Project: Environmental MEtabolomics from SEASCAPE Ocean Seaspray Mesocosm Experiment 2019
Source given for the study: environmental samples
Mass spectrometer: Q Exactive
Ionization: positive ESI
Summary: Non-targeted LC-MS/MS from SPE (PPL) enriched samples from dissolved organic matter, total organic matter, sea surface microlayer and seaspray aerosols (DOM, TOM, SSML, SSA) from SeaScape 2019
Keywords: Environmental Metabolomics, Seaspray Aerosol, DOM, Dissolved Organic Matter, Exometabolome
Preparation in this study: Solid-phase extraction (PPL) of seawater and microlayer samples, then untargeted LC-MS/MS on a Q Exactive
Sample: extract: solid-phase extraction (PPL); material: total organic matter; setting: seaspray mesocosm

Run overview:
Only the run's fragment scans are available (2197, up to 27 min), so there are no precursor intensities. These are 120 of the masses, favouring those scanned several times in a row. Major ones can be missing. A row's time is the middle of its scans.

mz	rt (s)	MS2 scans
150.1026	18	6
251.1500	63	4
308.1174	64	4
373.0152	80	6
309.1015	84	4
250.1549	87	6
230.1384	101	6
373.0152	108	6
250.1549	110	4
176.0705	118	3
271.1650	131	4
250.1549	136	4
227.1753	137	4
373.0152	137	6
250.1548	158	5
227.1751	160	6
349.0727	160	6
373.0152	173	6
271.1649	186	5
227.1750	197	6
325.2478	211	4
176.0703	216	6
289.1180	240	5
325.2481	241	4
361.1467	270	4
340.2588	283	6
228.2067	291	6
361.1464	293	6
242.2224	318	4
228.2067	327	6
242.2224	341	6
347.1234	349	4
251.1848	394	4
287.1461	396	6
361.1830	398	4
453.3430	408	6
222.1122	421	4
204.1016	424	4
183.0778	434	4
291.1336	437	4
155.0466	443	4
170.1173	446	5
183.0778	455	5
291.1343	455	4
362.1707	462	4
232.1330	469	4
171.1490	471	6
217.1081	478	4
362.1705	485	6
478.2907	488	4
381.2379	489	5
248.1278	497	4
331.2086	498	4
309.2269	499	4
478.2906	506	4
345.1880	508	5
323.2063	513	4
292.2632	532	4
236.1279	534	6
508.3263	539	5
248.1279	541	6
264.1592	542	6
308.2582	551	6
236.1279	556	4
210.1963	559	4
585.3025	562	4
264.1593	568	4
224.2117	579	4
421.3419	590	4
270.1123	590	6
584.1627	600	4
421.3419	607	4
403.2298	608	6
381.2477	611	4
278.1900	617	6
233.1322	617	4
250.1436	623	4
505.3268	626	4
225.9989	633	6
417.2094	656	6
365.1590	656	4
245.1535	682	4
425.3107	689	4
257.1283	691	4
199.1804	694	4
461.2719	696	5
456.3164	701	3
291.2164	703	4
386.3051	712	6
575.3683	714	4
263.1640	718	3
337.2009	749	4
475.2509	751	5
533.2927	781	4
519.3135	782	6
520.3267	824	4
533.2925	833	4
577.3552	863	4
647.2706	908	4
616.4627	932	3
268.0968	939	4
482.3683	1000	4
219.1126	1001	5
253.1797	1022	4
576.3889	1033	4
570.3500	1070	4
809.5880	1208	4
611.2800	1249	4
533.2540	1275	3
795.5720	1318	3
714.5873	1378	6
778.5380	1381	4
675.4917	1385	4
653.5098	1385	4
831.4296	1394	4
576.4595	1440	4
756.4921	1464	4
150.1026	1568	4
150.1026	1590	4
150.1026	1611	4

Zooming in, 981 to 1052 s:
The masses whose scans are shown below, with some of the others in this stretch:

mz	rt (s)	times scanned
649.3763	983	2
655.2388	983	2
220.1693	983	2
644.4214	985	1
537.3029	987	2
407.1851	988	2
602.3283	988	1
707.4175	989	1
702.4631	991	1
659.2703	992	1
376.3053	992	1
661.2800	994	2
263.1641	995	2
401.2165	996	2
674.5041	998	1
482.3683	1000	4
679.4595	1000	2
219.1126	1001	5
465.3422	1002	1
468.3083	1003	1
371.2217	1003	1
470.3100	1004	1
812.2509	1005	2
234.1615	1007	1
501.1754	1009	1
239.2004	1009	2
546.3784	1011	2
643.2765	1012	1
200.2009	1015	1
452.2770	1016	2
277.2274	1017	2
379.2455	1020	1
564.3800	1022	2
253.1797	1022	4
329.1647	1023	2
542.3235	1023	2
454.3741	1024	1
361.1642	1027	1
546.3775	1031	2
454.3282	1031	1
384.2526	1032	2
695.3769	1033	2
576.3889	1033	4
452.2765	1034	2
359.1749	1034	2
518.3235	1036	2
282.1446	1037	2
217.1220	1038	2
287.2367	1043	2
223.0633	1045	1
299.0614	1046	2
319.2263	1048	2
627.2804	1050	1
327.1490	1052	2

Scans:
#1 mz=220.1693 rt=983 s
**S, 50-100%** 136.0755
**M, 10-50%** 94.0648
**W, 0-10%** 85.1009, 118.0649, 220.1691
Likely formula C14H21NO ([M+H]+, ion C14H22NO+).
Peak assignments:
  220.1691 precursor
  136.0755 C8H10NO+ (C6H12 lost)
  94.0648 C6H8N+ (C8H14O lost)

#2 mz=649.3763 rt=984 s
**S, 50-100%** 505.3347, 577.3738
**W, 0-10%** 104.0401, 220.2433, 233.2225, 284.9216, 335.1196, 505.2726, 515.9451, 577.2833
The ion is C30H58NaO13+. This ion alone may not settle the call.

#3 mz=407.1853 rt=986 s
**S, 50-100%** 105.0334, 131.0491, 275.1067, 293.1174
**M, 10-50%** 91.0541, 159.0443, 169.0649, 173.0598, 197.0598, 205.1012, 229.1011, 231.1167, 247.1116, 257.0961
Likely formula C25H26O5 ([M+H]+, ion C25H27O5+).
Peak assignments:
  293.1174 C19H17O3+ (C6H10O2 lost)
  275.1067 C19H15O2+ (C6H12O3 lost)
  257.0961 C19H13O+ (C6H14O4 lost)
  247.1116 C18H15O+ (C7H12O4 lost)
  231.1167 C18H15+ (C7H12O5 lost)
  229.1011 C18H13+ (C7H14O5 lost)
  205.1012 C16H13+
  197.0598 C13H9O2+
  173.0598 C11H9O2+
  169.0649 C12H9O+
  159.0443 C10H7O2+
  131.0491 C9H7O+
  105.0334 C7H5O+
  91.0541 C7H7+

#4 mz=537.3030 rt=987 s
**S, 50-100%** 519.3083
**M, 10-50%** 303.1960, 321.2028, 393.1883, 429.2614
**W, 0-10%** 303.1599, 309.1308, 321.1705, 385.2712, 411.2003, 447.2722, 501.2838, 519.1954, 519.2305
The ion is C27H46NaO9+. This scan alone may not settle the call.

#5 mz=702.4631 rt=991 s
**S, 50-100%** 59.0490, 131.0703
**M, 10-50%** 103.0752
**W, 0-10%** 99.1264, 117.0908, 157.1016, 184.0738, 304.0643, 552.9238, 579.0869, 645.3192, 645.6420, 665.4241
Likely formula C33H64O14 ([M+NH4]+, ion C33H68NO14+). Likely class: Carboxylic acids and derivatives.
Peak assignments:
  131.0703 C6H11O3+
  117.0908 C6H13O2+
  103.0752 C5H11O2+
  59.0490 C3H7O+

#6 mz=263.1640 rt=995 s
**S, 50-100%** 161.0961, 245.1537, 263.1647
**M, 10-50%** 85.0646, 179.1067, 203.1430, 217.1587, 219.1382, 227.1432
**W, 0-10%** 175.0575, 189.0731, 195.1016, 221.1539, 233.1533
The ion is C16H23O3+.
Peak assignments:
  263.1647 precursor
  245.1537 C16H21O2+ (H2O lost)
  233.1533 C15H21O2+ (CH2O lost)
  227.1432 C16H19O+ (2 H2O lost)
  221.1539 C14H21O2+ (C2H2O lost)
  219.1382 C14H19O2+ (C2H4O lost)
  217.1587 C15H21O+ (CH2O2 lost)
  203.1430 C14H19O+ (C2H4O2 lost)
  195.1016 C11H15O3+ (C5H8 lost)
  179.1067 C11H15O2+ (C5H8O lost)
  161.0961 C11H13O+ (C5H10O2 lost)
  85.0646 C5H9O+ (C11H14O2 lost)

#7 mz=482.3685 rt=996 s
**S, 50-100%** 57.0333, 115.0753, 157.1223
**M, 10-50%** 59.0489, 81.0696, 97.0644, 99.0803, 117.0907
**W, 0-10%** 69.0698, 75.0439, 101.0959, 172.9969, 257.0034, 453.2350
Likely formula C24H48O8 ([M+NH4]+, ion C24H52NO8+).
Peak assignments:
  157.1223 C9H17O2+
  117.0907 C6H13O2+
  115.0753 C6H11O2+
  101.0959 C6H13O+
  99.0803 C6H11O+
  97.0644 C6H9O+
  81.0696 C6H9+
  75.0439 C3H7O2+
  69.0698 C5H9+
  59.0489 C3H7O+
  57.0333 C3H5O+
Chance of each structure for C24H48O8 [M+NH4]+:
  22% C=CCOCC(C)OCC(C)OCC(C)OCC(C)OCC(C)OCC(C)OCC(C)O (in silico)
  78% other

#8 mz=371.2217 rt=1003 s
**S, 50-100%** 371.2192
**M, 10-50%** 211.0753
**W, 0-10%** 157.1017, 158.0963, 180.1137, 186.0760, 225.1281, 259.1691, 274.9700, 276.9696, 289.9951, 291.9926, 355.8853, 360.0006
Ion formula probably C23H31O4+.
Peak assignments:
  371.2192 precursor
  259.1691 C17H23O2+ (C6H8O2 lost)
  225.1281 C16H17O+ (C7H14O3 lost)
  211.0753 C14H11O2+ (C9H20O2 lost)
  180.1137 C11H16O2+•
  157.1017 C12H13+

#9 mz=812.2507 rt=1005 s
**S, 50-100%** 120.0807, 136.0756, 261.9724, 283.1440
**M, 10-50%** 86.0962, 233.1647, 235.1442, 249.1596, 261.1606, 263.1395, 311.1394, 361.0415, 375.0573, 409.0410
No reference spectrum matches. Formula: undetermined. By mass alone: 136.0756 C8H10NO+, 120.0807 C8H10N+, 86.0962 C5H12N+.

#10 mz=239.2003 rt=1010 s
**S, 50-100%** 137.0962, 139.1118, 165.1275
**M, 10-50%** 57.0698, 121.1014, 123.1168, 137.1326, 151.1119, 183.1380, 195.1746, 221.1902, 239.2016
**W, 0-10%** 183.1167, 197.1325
The ion is C15H27O2+.
Peak assignments:
  239.2016 precursor
  221.1902 C15H25O+ (H2O lost)
  195.1746 C13H23O+ (C2H4O lost)
  183.1380 C11H19O2+ (C4H8 lost)
  165.1275 C11H17O+ (C4H10O lost)
  151.1119 C10H15O+ (C5H12O lost)
  139.1118 C9H15O+ (C6H12O lost)
  137.1326 C10H17+ (C5H10O2 lost)
  137.0962 C9H13O+ (C6H14O lost)
  123.1168 C9H15+ (C6H12O2 lost)
  121.1014 C9H13+ (C6H14O2 lost)
  57.0698 C4H9+ (C11H18O2 lost)

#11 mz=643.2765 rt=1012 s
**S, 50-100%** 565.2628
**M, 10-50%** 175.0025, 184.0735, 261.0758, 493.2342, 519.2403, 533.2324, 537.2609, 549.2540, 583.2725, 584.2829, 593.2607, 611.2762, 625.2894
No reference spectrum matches. Formula: undetermined.

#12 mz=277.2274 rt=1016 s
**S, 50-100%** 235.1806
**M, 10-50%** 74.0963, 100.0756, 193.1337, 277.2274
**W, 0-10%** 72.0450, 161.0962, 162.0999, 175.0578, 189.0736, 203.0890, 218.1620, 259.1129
Tentatively 3-[2,6-di(propan-2-yl)phenyl]-1,1-diethylurea, CCN(CC)C(=O)Nc1c(C(C)C)cccc1C(C)C (C17H28N2O, [M+H]+).
Peak assignments:
  277.2274 precursor
  235.1806 C14H23N2O+ (C3H6 lost)
  193.1337 C11H17N2O+ (C6H12 lost)
  100.0756 C5H10NO+ (C12H19N lost)
  74.0963 C4H12N+
Chance of each structure for C17H28N2O [M+H]+:
  66% 3-[2,6-di(propan-2-yl)phenyl]-1,1-diethylurea, CCN(CC)C(=O)Nc1c(C(C)C)cccc1C(C)C
  34% other

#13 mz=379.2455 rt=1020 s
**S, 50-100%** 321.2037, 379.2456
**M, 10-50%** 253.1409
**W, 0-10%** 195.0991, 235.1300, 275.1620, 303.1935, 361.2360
Likely formula C20H36O5 ([M+Na]+, ion C20H36NaO5+).
Peak assignments:
  379.2456 precursor
  361.2360 C20H34NaO4+ (H2O lost)
  321.2037 C17H30NaO4+ (C3H6O lost)
  303.1935 C17H28NaO3+ (C3H8O2 lost)
  253.1409 C12H22NaO4+ (C8H14O lost)
  195.0991 C9H16NaO3+ (C11H20O2 lost)

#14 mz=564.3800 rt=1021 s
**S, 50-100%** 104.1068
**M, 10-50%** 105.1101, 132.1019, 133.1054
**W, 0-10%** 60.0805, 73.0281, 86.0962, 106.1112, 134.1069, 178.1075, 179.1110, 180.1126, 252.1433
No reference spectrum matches. Formula: undetermined. By mass alone: 132.1019 C6H14NO2+, 104.1068 C5H14NO+.

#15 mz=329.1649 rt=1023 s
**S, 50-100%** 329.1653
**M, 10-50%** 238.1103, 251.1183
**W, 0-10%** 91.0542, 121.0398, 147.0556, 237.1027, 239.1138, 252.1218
Likely formula C22H20N2O ([M+H]+, ion C22H21N2O+).
Peak assignments:
  329.1653 precursor
  251.1183 C16H15N2O+ (C6H6 lost)
  238.1103 C15H14N2O+•
  237.1027 C15H13N2O+ (C7H8 lost)
  91.0542 C7H7+

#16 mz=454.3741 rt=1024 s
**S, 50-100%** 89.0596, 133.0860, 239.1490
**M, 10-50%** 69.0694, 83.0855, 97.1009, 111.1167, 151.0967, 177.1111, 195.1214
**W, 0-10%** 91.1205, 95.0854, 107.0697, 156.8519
[M+NH4]+ of C23H48O7; a weak lead is CCCCCCCCCCCOCCOCCOCCOCCOCCOCCO or something close to it.
Peak assignments:
  239.1490 C10H23O6+
  177.1111 C8H17O4+
  151.0967 C6H15O4+
  133.0860 C6H13O3+
  111.1167 C8H15+
  107.0697 C4H11O3+
  97.1009 C7H13+
  95.0854 C7H11+
  89.0596 C4H9O2+
  83.0855 C6H11+
  69.0694 C5H9+

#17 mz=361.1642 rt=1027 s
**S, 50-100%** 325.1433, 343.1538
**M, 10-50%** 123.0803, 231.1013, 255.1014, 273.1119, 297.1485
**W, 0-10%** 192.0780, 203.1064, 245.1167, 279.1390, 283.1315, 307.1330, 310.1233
Likely formula C20H24O6 ([M+H]+, ion C20H25O6+).
Peak assignments:
  343.1538 C20H23O5+ (H2O lost)
  325.1433 C20H21O4+ (2 H2O lost)
  297.1485 C19H21O3+ (CH2O2 + H2O lost)
  273.1119 C16H17O4+ (C4H8O2 lost)
  255.1014 C16H15O3+ (C4H10O3 lost)
  245.1167 C15H17O3+ (C5H8O3 lost)
  231.1013 C14H15O3+ (C6H10O3 lost)
  203.1064 C13H15O2+ (C7H10O4 lost)
  123.0803 C8H11O+

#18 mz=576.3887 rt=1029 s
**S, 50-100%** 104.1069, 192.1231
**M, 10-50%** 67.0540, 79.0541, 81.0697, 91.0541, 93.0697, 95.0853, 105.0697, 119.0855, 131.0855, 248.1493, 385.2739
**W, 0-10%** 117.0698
Ion formula probably C33H54NO7+.
Peak assignments:
  385.2739 C25H37O3+ (C8H17NO4 lost)
  248.1493 C11H22NO5+
  192.1231 C8H18NO4+
  131.0855 C10H11+
  119.0855 C9H11+
  117.0698 C9H9+
  105.0697 C8H9+
  104.1069 C5H14NO+
  95.0853 C7H11+
  93.0697 C7H9+
  91.0541 C7H7+
  81.0697 C6H9+
  79.0541 C6H7+
  67.0540 C5H7+

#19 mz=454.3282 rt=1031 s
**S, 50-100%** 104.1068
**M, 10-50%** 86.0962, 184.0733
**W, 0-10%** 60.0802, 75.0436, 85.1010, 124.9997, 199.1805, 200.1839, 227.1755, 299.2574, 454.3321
Probably LPC O-14:0, C22H48NO6P, as [M+H]+.
Peak assignments:
  454.3321 precursor
  184.0733 C5H15NO4P+
  124.9997 C2H6O4P+
  104.1068 C5H14NO+
  86.0962 C5H12N+

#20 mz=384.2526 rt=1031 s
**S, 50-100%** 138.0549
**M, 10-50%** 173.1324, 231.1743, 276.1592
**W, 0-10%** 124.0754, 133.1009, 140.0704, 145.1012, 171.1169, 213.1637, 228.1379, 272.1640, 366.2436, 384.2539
The ion is C24H34NO3+.
Peak assignments:
  384.2539 precursor
  366.2436 C24H32NO2+ (H2O lost)
  276.1592 C16H22NO3+ (C8H12 lost)
  231.1743 C16H23O+ (C8H11NO2 lost)
  213.1637 C16H21+ (C8H13NO3 lost)
  173.1324 C13H17+
  171.1169 C13H15+
  145.1012 C11H13+
  140.0704 C7H10NO2+
  138.0549 C7H8NO2+

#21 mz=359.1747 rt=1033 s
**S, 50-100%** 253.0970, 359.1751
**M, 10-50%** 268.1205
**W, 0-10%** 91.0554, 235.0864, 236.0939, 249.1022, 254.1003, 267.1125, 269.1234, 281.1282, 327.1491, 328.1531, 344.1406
Likely formula C23H22N2O2 ([M+H]+, ion C23H23N2O2+).
Peak assignments:
  359.1751 precursor
  327.1491 C22H19N2O+ (CH4O lost)
  268.1205 C16H16N2O2+•
  253.0970 C15H13N2O2+ (C8H10 lost)
  249.1022 C16H13N2O+ (C7H10O lost)
  235.0864 C15H11N2O+ (C8H12O lost)

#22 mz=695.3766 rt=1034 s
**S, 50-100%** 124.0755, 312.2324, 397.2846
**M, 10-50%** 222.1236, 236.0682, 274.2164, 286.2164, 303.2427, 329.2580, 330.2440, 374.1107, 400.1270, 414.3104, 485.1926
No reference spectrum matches. Formula: undetermined. By mass alone: 124.0755 C7H10NO+.

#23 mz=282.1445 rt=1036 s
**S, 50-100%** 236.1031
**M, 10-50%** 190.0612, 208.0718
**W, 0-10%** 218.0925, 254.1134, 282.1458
Tentatively CCOC(=O)C(=CNc1cc(C)nn1C)C(=O)OCC (C13H19N3O4, [M+H]+).
Peak assignments:
  282.1458 precursor
  236.1031 C11H14N3O3+ (C2H6O lost)
  218.0925 C11H12N3O2+
  208.0718 C9H10N3O3+ (C4H10O lost)
Chance of each structure for C13H19N3O4 [M+H]+:
  52% CCOC(=O)C(=CNc1cc(C)nn1C)C(=O)OCC
  6% CCOC(=O)C(=CNc1ccnn1CC)C(=O)OCC
  5% CCOC(=O)Nc1cc(NC(=O)OCC)c(C)nc1C
  37% other

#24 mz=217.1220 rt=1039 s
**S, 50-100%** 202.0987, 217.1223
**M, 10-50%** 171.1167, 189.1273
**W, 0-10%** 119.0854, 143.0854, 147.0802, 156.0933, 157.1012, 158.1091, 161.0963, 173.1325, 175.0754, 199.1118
The ion is C14H17O2+.
Peak assignments:
  217.1223 precursor
  202.0987 C13H14O2+•
  199.1118 C14H15O+ (H2O lost)
  189.1273 C13H17O+ (CO lost)
  175.0754 C11H11O2+ (C3H6 lost)
  173.1325 C13H17+ (CO2 lost)
  171.1167 C13H15+ (CH2O2 lost)
  161.0963 C11H13O+ (C3H4O lost)
  157.1012 C12H13+ (C2H4O2 lost)
  156.0933 C12H12+•
  147.0802 C10H11O+ (C4H6O lost)
  143.0854 C11H11+ (C3H6O2 lost)
  119.0854 C9H11+ (C5H6O2 lost)

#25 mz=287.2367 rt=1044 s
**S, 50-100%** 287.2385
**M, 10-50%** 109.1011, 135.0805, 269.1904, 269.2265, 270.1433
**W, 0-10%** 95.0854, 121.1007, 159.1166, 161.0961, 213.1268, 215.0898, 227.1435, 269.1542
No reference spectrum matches. Formula: undetermined. Mass differences fit H2O to 269.2265. By mass alone: 159.1166 C12H15+, 135.0805 C9H11O+, 121.1007 C9H13+, 109.1011 C8H13+, 95.0854 C7H11+.

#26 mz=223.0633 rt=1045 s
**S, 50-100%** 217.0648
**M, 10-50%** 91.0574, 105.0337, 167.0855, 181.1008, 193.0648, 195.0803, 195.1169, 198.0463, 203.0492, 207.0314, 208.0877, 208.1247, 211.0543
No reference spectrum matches. Formula: undetermined.

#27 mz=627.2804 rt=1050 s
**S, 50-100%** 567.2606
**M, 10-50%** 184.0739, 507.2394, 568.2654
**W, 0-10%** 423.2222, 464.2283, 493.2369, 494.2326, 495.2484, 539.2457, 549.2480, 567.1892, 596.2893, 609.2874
Ion formula probably C35H39N4O7+.
Peak assignments:
  567.2606 C33H35N4O5+ (C2H4O2 lost)
  549.2480 C33H33N4O4+ (C2H6O3 lost)
  507.2394 C31H31N4O3+ (C4H8O4 lost)
  495.2484 C28H35N2O6+ (C7H4N2O lost)
  494.2326 C32H32NO4+ (C3H7N3O3 lost)
  423.2222 C20H31N4O6+

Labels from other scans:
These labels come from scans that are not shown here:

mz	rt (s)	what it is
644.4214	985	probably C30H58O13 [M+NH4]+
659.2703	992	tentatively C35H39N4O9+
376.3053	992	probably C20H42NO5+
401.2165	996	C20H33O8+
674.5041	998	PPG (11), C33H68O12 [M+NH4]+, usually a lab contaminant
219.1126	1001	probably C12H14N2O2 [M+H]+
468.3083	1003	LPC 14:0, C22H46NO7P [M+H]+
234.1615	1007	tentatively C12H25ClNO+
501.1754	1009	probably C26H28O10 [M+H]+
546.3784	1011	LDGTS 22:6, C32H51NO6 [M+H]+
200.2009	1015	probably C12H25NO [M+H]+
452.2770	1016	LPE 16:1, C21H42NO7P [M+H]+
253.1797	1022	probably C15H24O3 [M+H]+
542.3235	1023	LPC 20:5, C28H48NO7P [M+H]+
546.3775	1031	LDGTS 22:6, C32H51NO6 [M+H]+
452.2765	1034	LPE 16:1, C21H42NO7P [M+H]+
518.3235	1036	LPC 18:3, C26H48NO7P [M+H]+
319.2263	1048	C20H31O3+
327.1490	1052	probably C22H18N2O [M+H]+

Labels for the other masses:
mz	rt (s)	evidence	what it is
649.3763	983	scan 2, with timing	probably [M+Na]+ of the molecule that gives 644.4214 (C30H58O13)
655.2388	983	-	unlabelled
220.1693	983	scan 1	probably C14H21NO [M+H]+
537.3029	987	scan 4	probably C27H46NaO9+
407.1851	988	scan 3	probably C25H26O5 [M+H]+
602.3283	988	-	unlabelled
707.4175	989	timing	probably [M+Na]+ of the molecule that gives 702.4631 (C33H64O14)
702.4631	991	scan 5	probably C33H64O14 [M+NH4]+
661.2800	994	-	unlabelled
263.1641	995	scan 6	C16H23O3+
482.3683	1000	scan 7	probably C24H48O8 [M+NH4]+
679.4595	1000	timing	probably [M+Na]+ of the molecule that gives 674.5041 (PPG (11)), usually a lab contaminant
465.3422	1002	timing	probably [M+H]+ of the molecule that gives 482.3683 (C24H48O8)
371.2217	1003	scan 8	tentatively C23H31O4+
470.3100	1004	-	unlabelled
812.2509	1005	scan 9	unlabelled
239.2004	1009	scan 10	C15H27O2+
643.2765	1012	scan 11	unlabelled
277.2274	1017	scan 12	tentatively 3-[2,6-di(propan-2-yl)phenyl]-1,1-diethylurea, C17H28N2O [M+H]+
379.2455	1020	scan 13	probably C20H36O5 [M+Na]+
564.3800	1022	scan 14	unlabelled
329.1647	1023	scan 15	probably C22H20N2O [M+H]+
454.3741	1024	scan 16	tentatively CCCCCCCCCCCOCCOCCOCCOCCOCCOCCO or an isomer, C23H48O7 [M+NH4]+, usually a lab contaminant
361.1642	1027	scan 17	probably C20H24O6 [M+H]+
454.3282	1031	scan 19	likely LPC O-14:0, C22H48NO6P [M+H]+
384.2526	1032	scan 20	C24H34NO3+
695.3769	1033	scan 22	unlabelled
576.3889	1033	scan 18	tentatively C33H54NO7+
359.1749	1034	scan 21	probably C23H22N2O2 [M+H]+
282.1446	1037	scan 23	tentatively CCOC(=O)C(=CNc1cc(C)nn1C)C(=O)OCC, C13H19N3O4 [M+H]+
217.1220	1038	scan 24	C14H17O2+
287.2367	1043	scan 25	unlabelled
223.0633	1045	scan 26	unlabelled
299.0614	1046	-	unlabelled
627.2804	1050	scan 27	tentatively C35H39N4O7+

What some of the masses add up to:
- At 985 s, 2 masses probably come from one molecule, C30H58O13: 644.4214 [M+NH4]+ and 649.3763 [M+Na]+.
- At 991 s, 2 masses probably come from one molecule, C33H64O14: 702.4631 [M+NH4]+ and 707.4175 [M+Na]+.
- At 998 s, 2 masses probably come from one molecule, PPG (11) (C33H68O12), usually a lab contaminant: 674.5041 [M+NH4]+ and 679.4595 [M+Na]+.
- At 1000 s, 2 masses probably come from one molecule, C24H48O8: 482.3683 [M+NH4]+ and 465.3422 [M+H]+.